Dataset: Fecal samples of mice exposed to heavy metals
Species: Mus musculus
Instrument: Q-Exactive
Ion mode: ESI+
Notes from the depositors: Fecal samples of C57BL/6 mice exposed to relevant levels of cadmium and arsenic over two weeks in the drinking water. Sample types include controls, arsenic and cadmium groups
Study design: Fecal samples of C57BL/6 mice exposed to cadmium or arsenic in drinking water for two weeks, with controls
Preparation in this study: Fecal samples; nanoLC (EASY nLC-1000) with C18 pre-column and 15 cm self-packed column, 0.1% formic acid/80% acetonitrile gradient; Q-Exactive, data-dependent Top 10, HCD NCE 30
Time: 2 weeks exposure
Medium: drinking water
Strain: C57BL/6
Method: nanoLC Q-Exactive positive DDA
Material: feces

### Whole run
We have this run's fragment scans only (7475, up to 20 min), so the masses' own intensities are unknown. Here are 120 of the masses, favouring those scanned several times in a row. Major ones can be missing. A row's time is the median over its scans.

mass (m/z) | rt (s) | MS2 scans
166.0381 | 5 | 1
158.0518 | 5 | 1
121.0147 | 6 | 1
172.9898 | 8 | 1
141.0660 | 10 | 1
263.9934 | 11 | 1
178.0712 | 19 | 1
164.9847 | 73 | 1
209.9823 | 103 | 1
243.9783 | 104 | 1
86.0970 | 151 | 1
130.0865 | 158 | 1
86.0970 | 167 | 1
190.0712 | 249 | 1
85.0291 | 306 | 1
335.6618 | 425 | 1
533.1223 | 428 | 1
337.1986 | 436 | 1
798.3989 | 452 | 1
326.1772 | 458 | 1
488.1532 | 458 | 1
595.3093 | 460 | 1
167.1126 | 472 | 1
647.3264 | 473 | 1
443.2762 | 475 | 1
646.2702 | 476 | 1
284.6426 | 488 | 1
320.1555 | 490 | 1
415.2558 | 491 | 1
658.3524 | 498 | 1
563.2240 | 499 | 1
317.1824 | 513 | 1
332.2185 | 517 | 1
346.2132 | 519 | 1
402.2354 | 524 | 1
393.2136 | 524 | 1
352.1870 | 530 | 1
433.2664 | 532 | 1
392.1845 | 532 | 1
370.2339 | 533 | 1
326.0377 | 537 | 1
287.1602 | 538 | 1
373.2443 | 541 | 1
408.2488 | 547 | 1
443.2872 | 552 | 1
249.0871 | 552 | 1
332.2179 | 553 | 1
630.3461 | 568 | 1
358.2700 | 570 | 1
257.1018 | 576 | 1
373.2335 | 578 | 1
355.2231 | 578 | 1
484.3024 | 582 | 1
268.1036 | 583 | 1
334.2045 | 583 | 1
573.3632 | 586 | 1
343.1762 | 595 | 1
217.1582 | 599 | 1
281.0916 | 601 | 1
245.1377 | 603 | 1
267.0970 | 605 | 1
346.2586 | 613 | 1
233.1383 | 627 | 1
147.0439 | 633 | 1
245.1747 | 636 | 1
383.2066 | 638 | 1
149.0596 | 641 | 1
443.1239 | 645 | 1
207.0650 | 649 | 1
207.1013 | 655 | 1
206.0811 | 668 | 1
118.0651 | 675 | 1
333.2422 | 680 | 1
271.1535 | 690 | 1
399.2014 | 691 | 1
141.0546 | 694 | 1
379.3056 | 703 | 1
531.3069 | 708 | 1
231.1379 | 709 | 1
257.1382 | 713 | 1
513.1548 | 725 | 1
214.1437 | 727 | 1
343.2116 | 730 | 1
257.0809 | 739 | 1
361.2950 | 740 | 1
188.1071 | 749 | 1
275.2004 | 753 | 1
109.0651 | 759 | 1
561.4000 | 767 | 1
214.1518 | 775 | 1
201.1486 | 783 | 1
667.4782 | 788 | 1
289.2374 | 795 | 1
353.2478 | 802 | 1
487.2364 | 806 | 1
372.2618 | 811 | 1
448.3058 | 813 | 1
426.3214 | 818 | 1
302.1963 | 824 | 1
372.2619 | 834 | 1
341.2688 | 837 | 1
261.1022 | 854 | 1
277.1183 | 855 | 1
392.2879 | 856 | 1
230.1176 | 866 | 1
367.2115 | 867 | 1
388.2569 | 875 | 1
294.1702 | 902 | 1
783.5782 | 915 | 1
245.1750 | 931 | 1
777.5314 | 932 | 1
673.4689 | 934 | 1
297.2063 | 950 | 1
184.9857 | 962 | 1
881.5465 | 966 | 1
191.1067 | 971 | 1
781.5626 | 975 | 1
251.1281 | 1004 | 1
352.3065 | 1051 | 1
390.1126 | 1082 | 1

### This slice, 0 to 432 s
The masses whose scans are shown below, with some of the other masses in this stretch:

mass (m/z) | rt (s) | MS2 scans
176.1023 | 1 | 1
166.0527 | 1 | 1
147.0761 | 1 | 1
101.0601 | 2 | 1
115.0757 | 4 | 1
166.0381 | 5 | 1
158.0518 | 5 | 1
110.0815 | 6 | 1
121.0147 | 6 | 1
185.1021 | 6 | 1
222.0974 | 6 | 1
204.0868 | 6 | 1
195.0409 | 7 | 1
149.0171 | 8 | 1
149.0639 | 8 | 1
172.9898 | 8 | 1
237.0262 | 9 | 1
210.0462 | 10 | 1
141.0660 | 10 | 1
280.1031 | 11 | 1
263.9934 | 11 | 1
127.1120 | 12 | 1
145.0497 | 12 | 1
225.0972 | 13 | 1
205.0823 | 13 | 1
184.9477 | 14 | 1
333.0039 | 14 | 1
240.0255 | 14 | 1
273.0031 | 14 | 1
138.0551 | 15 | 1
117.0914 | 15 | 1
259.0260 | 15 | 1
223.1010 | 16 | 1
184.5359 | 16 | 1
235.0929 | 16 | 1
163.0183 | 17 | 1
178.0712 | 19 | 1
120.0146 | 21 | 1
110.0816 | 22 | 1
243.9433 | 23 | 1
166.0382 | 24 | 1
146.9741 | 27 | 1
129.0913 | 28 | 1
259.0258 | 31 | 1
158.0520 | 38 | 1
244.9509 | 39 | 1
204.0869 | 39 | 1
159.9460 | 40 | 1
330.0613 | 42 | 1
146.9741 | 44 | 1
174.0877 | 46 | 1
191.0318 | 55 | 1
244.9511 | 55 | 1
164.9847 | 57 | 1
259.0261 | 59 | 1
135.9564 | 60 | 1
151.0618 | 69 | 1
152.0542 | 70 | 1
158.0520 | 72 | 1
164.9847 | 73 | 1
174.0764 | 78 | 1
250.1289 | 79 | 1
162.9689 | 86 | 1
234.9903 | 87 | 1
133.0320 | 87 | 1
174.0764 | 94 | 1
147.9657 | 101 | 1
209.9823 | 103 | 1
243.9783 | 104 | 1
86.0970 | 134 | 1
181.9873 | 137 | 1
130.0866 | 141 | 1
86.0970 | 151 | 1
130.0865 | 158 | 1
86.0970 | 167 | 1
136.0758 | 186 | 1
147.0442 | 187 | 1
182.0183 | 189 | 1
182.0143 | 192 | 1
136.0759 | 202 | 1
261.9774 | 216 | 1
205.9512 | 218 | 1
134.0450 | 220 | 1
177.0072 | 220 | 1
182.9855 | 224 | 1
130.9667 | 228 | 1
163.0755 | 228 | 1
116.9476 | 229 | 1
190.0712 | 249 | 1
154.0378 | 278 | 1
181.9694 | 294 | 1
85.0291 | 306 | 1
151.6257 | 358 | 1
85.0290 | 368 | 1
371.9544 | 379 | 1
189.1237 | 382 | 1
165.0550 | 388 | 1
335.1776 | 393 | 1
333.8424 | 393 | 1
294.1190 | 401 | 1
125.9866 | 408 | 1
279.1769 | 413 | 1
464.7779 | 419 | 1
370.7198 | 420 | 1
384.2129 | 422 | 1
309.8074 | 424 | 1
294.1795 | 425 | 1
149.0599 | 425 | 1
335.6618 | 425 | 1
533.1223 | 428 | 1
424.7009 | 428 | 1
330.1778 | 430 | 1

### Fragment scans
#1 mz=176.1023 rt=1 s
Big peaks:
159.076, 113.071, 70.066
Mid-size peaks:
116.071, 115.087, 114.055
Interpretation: [M+H]+, C6H13N3O3, C(CCC(N)C(=O)O)NC(N)=O, Citrulline [level 2]. Class: Organic acids and derivatives / Carboxylic acids and derivatives.
Annotated peaks: 159.076 C6H11N2O3+ (loss of NH3); 116.071 C5H10NO2+ (loss of CH4N2O); 115.087 C5H11N2O+ (loss of CH3NO2); 114.055 C5H8NO2+ (loss of CH6N2O); 113.071 C5H9N2O+ (loss of CH5NO2); 70.066 C4H8N+

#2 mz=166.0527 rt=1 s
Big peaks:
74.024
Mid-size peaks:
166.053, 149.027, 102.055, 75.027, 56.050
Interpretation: [M+H]+ of Methionine sulfoxide (C5H11NO3S); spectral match. CS(=O)CCC(N)C(=O)O. Belongs to Organic acids and derivatives / Carboxylic acids and derivatives.
Annotated peaks: 166.053 C5H12NO3S+ precursor; 149.027 C5H9O3S+ (loss of NH3); 102.055 C4H8NO2+ (loss of CH4OS); 74.024 C2H4NO2+ (loss of C3H8OS); 56.050 C3H6N+

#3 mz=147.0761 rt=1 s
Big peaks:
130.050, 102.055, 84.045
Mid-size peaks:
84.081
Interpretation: Glutamine, C5H10N2O3, [M+H]+, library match (level 2). SMILES N=C(O)CCC(N)C(=O)O. Compound class: Organic acids and derivatives > Carboxylic acids and derivatives.
Annotated peaks: 130.050 C5H8NO3+ (loss of NH3); 102.055 C4H8NO2+ (loss of CH3NO); 84.045 C4H6NO+ (loss of CH5NO2)

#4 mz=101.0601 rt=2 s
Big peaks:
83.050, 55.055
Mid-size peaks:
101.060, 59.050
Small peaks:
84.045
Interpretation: Ion formula C5H9O2+; adduct and structure open. Likely class: Lactones. Possibly formed in the source.
Annotated peaks: 101.060 C5H9O2+ precursor; 83.050 C5H7O+ (loss of H2O); 59.050 C3H7O+ (loss of C2H2O); 55.055 C4H7+ (loss of CH2O2)

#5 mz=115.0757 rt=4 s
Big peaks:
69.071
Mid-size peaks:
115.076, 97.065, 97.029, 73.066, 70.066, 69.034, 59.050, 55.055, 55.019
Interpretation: C6H11O2+ fits the precursor's mass; [M+H]+ of C6H10O2. Structure not assigned.
Annotated peaks: 115.076 C6H11O2+ precursor; 97.065 C6H9O+ (loss of H2O); 73.066 C4H9O+ (loss of C2H2O); 69.071 C5H9+ (loss of CH2O2); 69.034 C4H5O+ (loss of C2H6O); 59.050 C3H7O+ (loss of C3H4O); 55.055 C4H7+ (loss of C2H4O2); 55.019 C3H3O+ (loss of C3H8O)

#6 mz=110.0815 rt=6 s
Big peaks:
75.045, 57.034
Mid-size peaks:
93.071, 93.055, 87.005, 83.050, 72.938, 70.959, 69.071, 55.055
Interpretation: [M+NH4]+ of C3H8O3; best candidate, uncertain: Glycerol, OCC(O)CO.
Structure candidates for C3H8O3 [M+NH4]+, most likely first: Glycerol, OCC(O)CO: 0.53; other: 0.47
Annotated peaks: 93.055 C3H9O3+ (loss of NH3); 75.045 C3H7O2+ (loss of H2O + NH3); 57.034 C3H5O+ (loss of 2 H2O + NH3)

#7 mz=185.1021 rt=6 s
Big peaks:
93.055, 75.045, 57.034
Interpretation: Appears at about the same time as scan 6, and the two masses fit one molecule, C3H8O3, as [M+NH4]+ there and [2M+H]+ here. So this ion is probably C6H17O6+.
Annotated peaks: 93.055 C3H9O3+ (loss of C3H8O3); 75.045 C3H7O2+; 57.034 C3H5O+

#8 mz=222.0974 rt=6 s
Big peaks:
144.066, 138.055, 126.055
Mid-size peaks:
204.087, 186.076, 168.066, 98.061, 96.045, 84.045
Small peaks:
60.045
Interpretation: C8H15NO6, seen as [M+H]+. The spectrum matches N-acetylglucosamine, CC(=O)NC1C(O)OC(CO)C(O)C1O (MSI level 2). Could also be N-Acetyl-D-Mannosamine (CC(O)=NC(C=O)C(O)C(O)C(O)CO). Compound class: Organic oxygen compounds / Organooxygen compounds.
Annotated peaks: 204.087 C8H14NO5+ (loss of H2O); 186.076 C8H12NO4+ (loss of 2 H2O); 168.066 C8H10NO3+ (loss of 3 H2O); 144.066 C6H10NO3+ (loss of C2H6O3); 138.055 C7H8NO2+; 126.055 C6H8NO2+; 98.061 C5H8NO+; 96.045 C5H6NO+; 84.045 C4H6NO+; 60.045 C2H6NO+

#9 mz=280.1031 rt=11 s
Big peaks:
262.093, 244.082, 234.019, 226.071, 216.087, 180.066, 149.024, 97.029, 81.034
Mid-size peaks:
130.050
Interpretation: C10H18NO8+; most likely C10H17NO8 as [M+H]+. No structure assigned.
Structure candidates for C10H17NO8 [M+H]+, most likely first: O=C(O)CCC(NCC(=O)C(O)C(O)CO)C(=O)O (in silico): 0.05; NC(CCC(=O)O)C(=O)OCC1OC(O)C(O)C1O: 0.03; O=C(O)CCC(NCC1(O)OCC(O)C1O)C(=O)O (in silico): 0.03; other: 0.89
Annotated peaks: 262.093 C10H16NO7+ (loss of H2O); 244.082 C10H14NO6+ (loss of 2 H2O); 226.071 C10H12NO5+ (loss of 3 H2O); 216.087 C9H14NO5+ (loss of CH2O2 + H2O); 180.066 C9H10NO3+; 149.024 C8H5O3+; 130.050 C5H8NO3+; 97.029 C5H5O2+; 81.034 C5H5O+

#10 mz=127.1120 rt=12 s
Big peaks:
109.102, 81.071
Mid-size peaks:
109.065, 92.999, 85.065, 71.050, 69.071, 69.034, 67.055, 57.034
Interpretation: C8H15O+; most likely C8H14O as [M+H]+. No structure assigned.
Annotated peaks: 109.102 C8H13+ (loss of H2O); 85.065 C5H9O+ (loss of C3H6); 81.071 C6H9+ (loss of C2H6O); 71.050 C4H7O+ (loss of C4H8); 69.071 C5H9+ (loss of C3H6O); 69.034 C4H5O+ (loss of C4H10); 67.055 C5H7+ (loss of C3H8O); 57.034 C3H5O+ (loss of C5H10)

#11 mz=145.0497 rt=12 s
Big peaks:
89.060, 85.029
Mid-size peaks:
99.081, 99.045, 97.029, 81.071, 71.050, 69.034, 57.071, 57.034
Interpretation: Ion formula C6H9O4+; adduct and structure open.
Annotated peaks: 99.045 C5H7O2+ (loss of CH2O2); 97.029 C5H5O2+ (loss of CH4O2); 89.060 C4H9O2+ (loss of C2O2); 85.029 C4H5O2+ (loss of C2H4O2); 71.050 C4H7O+ (loss of C2H2O3); 69.034 C4H5O+ (loss of C2H4O3); 57.071 C4H9+ (loss of C2O4); 57.034 C3H5O+ (loss of C3H4O3)

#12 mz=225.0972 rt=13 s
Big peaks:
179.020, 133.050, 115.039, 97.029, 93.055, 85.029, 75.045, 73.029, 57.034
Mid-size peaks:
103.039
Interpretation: C8H17O7+; most likely C8H16O7 as [M+H]+. No structure assigned. Likely class: Glycerolipids.
Structure candidates for C8H16O7 [M+H]+, most likely first: 2-(2,3-dihydroxypropoxy)-5-(hydroxymethyl)oxolane-3,4-diol, OCC(O)COC1OC(CO)C(O)C1O: 0.20; 2-(2,3-dihydroxypropoxy)oxane-3,4,5-triol, OCC(O)COC1OCC(O)C(O)C1O: 0.10; 2-(1,3-dihydroxypropan-2-yloxy)oxane-3,4,5-triol, OCC(CO)OC1OCC(O)C(O)C1O: 0.05; other: 0.65
Annotated peaks: 133.050 C5H9O4+ (loss of C3H8O3); 115.039 C5H7O3+; 103.039 C4H7O3+; 97.029 C5H5O2+; 93.055 C3H9O3+; 85.029 C4H5O2+; 75.045 C3H7O2+; 73.029 C3H5O2+; 57.034 C3H5O+

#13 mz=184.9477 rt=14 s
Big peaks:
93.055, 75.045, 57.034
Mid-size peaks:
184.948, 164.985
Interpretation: Unknown.

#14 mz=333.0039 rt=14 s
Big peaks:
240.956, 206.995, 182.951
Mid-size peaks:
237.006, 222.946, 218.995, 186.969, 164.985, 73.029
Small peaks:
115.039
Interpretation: Reads as inorganic or metal-containing ion.

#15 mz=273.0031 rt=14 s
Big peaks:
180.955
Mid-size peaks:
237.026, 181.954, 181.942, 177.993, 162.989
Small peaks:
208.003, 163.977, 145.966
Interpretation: Reads as iron adduct ion (FeC7H14O6Na+).

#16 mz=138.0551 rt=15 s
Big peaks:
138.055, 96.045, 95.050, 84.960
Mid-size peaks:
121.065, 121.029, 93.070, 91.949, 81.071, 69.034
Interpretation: Ion formula C7H8NO2+; adduct and structure open.

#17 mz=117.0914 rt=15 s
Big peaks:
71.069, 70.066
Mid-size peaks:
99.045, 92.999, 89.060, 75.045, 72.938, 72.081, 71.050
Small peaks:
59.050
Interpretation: Mass differences fit C2H6O to 71.050. By mass alone: 89.060 C4H9O2+, 75.045 C3H7O2+, 72.081 C4H10N+, 71.050 C4H7O+, 70.066 C4H8N+. Often a marker: 70.066 (proline immonium); isomers are possible.

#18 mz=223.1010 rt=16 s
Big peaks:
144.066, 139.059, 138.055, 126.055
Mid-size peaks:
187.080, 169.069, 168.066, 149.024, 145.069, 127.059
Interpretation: [M+H]+ of C8H15NO6; probably N-acetylglucosamine, CC(=O)NC1C(O)OC(CO)C(O)C1O or a near isomer. Likely class: Organooxygen compounds. What was isolated is the M+1 isotope of that ion.

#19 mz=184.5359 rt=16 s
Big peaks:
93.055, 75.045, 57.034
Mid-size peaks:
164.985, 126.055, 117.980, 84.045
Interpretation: No annotation.

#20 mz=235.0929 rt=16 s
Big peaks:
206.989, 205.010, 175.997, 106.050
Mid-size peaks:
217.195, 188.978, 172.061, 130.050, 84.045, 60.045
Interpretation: Likely NC(CCC(=O)NC(CO)C(=O)O)C(=O)O (C8H14N2O6, [M+H]+).

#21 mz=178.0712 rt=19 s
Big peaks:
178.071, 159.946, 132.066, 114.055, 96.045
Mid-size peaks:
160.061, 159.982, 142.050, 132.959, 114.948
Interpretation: C6H12NO5+; most likely C6H11NO5 as [M+H]+. No structure assigned. Likely class: Carboxylic acids and derivatives.
Annotated peaks: 178.071 C6H12NO5+ precursor; 160.061 C6H10NO4+ (loss of H2O); 142.050 C6H8NO3+ (loss of 2 H2O); 132.066 C5H10NO3+ (loss of CH2O2); 114.055 C5H8NO2+ (loss of CH2O2 + H2O); 96.045 C5H6NO+

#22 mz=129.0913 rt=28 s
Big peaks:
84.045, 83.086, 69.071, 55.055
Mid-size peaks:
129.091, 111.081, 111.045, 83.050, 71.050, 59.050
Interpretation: C7H13O2+; most likely C7H12O2 as [M+H]+. No structure assigned.
Annotated peaks: 129.091 C7H13O2+ precursor; 111.081 C7H11O+ (loss of H2O); 83.086 C6H11+ (loss of CH2O2); 83.050 C5H7O+ (loss of C2H6O); 71.050 C4H7O+ (loss of C3H6O); 69.071 C5H9+ (loss of C2H4O2); 59.050 C3H7O+ (loss of C4H6O); 55.055 C4H7+ (loss of C3H6O2)

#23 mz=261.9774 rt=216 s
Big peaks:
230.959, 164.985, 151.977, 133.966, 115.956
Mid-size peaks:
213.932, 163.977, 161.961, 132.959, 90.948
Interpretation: Reads as inorganic or metal-containing ion.

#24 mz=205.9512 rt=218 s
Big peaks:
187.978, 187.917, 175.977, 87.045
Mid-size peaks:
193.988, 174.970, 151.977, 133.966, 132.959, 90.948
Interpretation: Reads as inorganic or metal-containing ion.

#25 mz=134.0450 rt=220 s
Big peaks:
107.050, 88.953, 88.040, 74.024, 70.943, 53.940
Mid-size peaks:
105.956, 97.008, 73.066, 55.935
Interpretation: Likely Aspartic acid, NC(CC(=O)O)C(=O)O (C4H7NO4, [M+H]+). Much of the strong signal is not assigned to this ion.

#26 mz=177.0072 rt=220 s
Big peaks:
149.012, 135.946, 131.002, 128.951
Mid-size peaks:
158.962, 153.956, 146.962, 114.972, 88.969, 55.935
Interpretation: Reads as inorganic or metal-containing ion.

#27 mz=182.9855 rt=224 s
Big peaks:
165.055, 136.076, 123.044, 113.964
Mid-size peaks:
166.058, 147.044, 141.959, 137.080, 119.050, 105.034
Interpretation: Reads as iron adduct ion (FeC5H7N2O2+). A better scan would help confirm this.

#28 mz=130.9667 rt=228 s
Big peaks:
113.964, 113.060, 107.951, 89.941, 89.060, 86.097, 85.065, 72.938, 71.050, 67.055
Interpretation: Not annotated.

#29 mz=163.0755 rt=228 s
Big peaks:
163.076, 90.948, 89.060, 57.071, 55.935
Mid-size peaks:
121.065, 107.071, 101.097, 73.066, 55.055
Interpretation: C10H11O2+; most likely C10H10O2 as [M+H]+. No structure assigned.

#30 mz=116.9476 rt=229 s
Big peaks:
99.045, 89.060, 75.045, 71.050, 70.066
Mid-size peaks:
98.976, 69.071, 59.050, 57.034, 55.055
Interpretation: No annotation.

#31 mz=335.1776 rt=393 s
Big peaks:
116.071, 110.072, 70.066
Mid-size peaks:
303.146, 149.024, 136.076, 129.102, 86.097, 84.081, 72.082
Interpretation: By mass alone: 116.071 C5H10NO2+, 110.072 C5H8N3+, 86.097 C5H12N+, 84.081 C5H10N+, 72.082 C4H10N+, 70.066 C4H8N+. Often a marker: 110.072 (histidine immonium), 86.097 (leucine or isoleucine immonium), 84.081 (lysine or pipecolate immonium); isomers are possible.

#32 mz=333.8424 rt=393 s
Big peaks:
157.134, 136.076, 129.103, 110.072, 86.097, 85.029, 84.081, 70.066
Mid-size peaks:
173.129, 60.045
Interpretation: By mass alone: 110.072 C5H8N3+, 86.097 C5H12N+, 85.029 C4H5O2+, 84.081 C5H10N+, 70.066 C4H8N+, 60.045 C2H6NO+. Often a marker: 110.072 (histidine immonium), 86.097 (leucine or isoleucine immonium), 84.081 (lysine or pipecolate immonium); isomers are possible.

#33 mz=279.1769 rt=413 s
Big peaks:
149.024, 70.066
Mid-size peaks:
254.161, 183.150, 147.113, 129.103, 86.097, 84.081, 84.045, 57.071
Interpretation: By mass alone: 70.066 C4H8N+, 57.071 C4H9+. Often a marker: 70.066 (proline immonium); isomers are possible.

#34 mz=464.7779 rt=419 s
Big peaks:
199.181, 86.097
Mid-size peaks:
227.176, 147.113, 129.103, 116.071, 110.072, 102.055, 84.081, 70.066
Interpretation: By mass alone: 147.113 C6H15N2O2+, 116.071 C5H10NO2+, 110.072 C5H8N3+, 102.055 C4H8NO2+, 86.097 C5H12N+, 84.081 C5H10N+, 70.066 C4H8N+. Often a marker: 86.097 (leucine or isoleucine immonium), 84.081 (lysine or pipecolate immonium), 70.066 (proline immonium); isomers are possible.

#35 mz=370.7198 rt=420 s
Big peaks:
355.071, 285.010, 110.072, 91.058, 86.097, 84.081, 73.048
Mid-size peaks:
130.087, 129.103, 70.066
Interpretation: By mass alone: 110.072 C5H8N3+, 86.097 C5H12N+, 84.081 C5H10N+, 70.066 C4H8N+. Often a marker: 110.072 (histidine immonium), 86.097 (leucine or isoleucine immonium), 84.081 (lysine or pipecolate immonium); isomers are possible.

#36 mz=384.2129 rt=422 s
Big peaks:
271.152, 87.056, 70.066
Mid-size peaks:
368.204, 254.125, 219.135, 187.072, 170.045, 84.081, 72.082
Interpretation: By mass alone: 87.056 C3H7N2O+, 84.081 C5H10N+, 72.082 C4H10N+, 70.066 C4H8N+. Often a marker: 84.081 (lysine or pipecolate immonium), 70.066 (proline immonium); isomers are possible.

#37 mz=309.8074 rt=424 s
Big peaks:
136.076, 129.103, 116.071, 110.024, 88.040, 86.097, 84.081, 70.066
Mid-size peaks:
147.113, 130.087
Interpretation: By mass alone: 88.040 C3H6NO2+, 86.097 C5H12N+, 84.081 C5H10N+, 70.066 C4H8N+. Often a marker: 86.097 (leucine or isoleucine immonium), 84.081 (lysine or pipecolate immonium), 70.066 (proline immonium); isomers are possible.

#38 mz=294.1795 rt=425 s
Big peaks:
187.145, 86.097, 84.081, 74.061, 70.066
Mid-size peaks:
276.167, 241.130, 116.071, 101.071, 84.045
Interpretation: By mass alone: 116.071 C5H10NO2+, 101.071 C4H9N2O+, 86.097 C5H12N+, 84.081 C5H10N+, 84.045 C4H6NO+, 74.061 C3H8NO+, 70.066 C4H8N+. Often a marker: 86.097 (leucine or isoleucine immonium), 84.081 (lysine or pipecolate immonium), 84.045 (glutamate or glutamine fragment); isomers are possible.

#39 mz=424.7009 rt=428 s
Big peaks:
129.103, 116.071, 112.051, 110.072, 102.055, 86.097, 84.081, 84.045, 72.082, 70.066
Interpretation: By mass alone: 116.071 C5H10NO2+, 112.051 C4H6N3O+, 110.072 C5H8N3+, 102.055 C4H8NO2+, 86.097 C5H12N+, 84.081 C5H10N+, 84.045 C4H6NO+, 72.082 C4H10N+, 70.066 C4H8N+. Often a marker: 110.072 (histidine immonium), 86.097 (leucine or isoleucine immonium), 84.081 (lysine or pipecolate immonium); isomers are possible.

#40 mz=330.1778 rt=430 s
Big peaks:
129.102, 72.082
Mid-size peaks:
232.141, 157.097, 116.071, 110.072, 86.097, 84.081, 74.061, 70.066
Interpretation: Ranked ion formulas (unconfirmed): C13H24N5O5+, score 0.22. By mass alone: 116.071 C5H10NO2+, 110.072 C5H8N3+, 86.097 C5H12N+, 84.081 C5H10N+, 74.061 C3H8NO+, 72.082 C4H10N+, 70.066 C4H8N+. Often a marker: 86.097 (leucine or isoleucine immonium), 84.081 (lysine or pipecolate immonium), 70.066 (proline immonium); isomers are possible.

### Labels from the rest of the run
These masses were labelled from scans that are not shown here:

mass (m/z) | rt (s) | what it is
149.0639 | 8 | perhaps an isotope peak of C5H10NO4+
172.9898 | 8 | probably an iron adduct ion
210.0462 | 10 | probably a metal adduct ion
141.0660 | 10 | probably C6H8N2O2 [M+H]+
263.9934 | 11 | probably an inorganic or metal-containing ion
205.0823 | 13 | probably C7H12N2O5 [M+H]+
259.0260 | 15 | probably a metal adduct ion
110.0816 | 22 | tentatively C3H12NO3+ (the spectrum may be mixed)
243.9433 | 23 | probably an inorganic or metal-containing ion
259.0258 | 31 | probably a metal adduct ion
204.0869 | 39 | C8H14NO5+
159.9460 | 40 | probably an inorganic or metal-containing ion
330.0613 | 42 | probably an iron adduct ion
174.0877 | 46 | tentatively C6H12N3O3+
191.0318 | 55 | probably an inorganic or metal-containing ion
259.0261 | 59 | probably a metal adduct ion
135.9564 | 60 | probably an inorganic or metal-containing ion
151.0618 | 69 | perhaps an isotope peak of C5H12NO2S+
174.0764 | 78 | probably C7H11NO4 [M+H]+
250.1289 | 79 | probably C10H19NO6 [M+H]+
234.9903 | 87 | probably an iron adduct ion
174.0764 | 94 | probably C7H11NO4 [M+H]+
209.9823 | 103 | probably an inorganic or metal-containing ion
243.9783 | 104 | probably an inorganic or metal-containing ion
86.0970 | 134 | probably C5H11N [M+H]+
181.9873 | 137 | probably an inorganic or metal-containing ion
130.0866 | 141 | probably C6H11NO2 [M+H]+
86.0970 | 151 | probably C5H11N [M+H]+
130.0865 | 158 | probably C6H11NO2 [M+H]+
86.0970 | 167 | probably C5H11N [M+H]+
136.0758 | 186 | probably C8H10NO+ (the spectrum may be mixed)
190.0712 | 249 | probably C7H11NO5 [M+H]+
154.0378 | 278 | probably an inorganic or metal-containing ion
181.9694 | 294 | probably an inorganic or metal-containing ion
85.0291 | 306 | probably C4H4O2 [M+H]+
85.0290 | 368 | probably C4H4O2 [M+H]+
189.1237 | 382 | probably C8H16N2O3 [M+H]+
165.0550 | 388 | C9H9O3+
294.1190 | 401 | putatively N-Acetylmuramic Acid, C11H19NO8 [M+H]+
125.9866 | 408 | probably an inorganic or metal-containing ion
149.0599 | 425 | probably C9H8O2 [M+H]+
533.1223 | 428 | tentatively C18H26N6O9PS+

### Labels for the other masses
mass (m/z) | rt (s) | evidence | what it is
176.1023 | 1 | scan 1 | putatively Citrulline, C6H13N3O3 [M+H]+
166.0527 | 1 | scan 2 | putatively Methionine sulfoxide, C5H11NO3S [M+H]+
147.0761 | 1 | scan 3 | putatively Glutamine, C5H10N2O3 [M+H]+
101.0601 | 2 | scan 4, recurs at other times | C5H9O2+ (perhaps background, or a peak's tail)
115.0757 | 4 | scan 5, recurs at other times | probably C6H10O2 [M+H]+ (perhaps background, or a peak's tail)
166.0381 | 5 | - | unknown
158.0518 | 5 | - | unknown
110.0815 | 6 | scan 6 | tentatively Glycerol, C3H8O3 [M+NH4]+
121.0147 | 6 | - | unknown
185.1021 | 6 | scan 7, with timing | probably [2M+H]+ of the molecule that gives 110.0815 (tentatively Glycerol)
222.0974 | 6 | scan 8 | putatively N-acetylglucosamine or an isomer, C8H15NO6 [M+H]+
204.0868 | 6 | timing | probably [M+H-H2O]+ of the molecule that gives 222.0974 (putatively N-acetylglucosamine or an isomer)
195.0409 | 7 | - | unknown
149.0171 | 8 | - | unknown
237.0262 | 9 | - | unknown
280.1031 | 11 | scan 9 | probably C10H17NO8 [M+H]+
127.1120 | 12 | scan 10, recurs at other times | probably C8H14O [M+H]+ (perhaps background, or a peak's tail)
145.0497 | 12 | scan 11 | C6H9O4+
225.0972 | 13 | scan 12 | probably C8H16O7 [M+H]+
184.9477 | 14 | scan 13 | unknown
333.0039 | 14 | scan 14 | probably an inorganic or metal-containing ion
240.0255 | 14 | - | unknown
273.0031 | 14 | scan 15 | probably an iron adduct ion
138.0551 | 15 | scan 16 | probably C7H8NO2+
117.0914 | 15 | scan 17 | unknown
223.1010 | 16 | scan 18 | perhaps an isotope peak of C8H16NO6+
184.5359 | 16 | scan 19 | unknown
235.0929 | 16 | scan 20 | likely NC(CCC(=O)NC(CO)C(=O)O)C(=O)O, C8H14N2O6 [M+H]+
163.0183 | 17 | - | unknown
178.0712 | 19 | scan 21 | probably C6H11NO5 [M+H]+
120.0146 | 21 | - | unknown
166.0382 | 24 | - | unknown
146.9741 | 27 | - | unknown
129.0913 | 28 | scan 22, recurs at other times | probably C7H12O2 [M+H]+ (perhaps background, or a peak's tail)
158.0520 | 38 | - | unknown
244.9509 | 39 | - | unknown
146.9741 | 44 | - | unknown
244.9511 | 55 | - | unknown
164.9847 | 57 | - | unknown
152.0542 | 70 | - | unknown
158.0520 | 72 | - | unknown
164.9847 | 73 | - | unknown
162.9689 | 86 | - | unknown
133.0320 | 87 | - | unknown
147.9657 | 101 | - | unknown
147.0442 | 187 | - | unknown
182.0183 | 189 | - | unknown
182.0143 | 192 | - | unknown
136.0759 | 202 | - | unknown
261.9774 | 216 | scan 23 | probably an inorganic or metal-containing ion
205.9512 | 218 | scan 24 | probably an inorganic or metal-containing ion
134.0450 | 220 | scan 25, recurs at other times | likely Aspartic acid, C4H7NO4 [M+H]+ (the spectrum may be mixed) (perhaps background, or a peak's tail)
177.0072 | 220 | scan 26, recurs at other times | probably an inorganic or metal-containing ion (perhaps background, or a peak's tail)
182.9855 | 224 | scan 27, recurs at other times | probably an iron adduct ion (perhaps background, or a peak's tail)
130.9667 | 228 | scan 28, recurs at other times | unknown (perhaps background, or a peak's tail)
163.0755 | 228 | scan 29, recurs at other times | probably C10H10O2 [M+H]+ (perhaps background, or a peak's tail)
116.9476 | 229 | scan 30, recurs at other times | unknown (perhaps background, or a peak's tail)
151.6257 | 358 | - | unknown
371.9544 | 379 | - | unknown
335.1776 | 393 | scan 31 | unknown
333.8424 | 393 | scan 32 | unknown
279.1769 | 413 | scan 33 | unknown
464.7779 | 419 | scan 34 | unknown
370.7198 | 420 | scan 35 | unknown
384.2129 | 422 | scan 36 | unknown
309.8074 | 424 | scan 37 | unknown
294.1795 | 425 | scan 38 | unknown
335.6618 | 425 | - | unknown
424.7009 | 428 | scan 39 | unknown
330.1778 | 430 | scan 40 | unknown

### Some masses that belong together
- At 6 s, 2 masses probably come from one molecule, tentatively Glycerol (C3H8O3): 110.0815 [M+NH4]+ and 185.1021 [2M+H]+.
- At 6 s, 2 masses probably come from one molecule, putatively N-acetylglucosamine or an isomer (C8H15NO6): 222.0974 [M+H]+ and 204.0868 [M+H-H2O]+.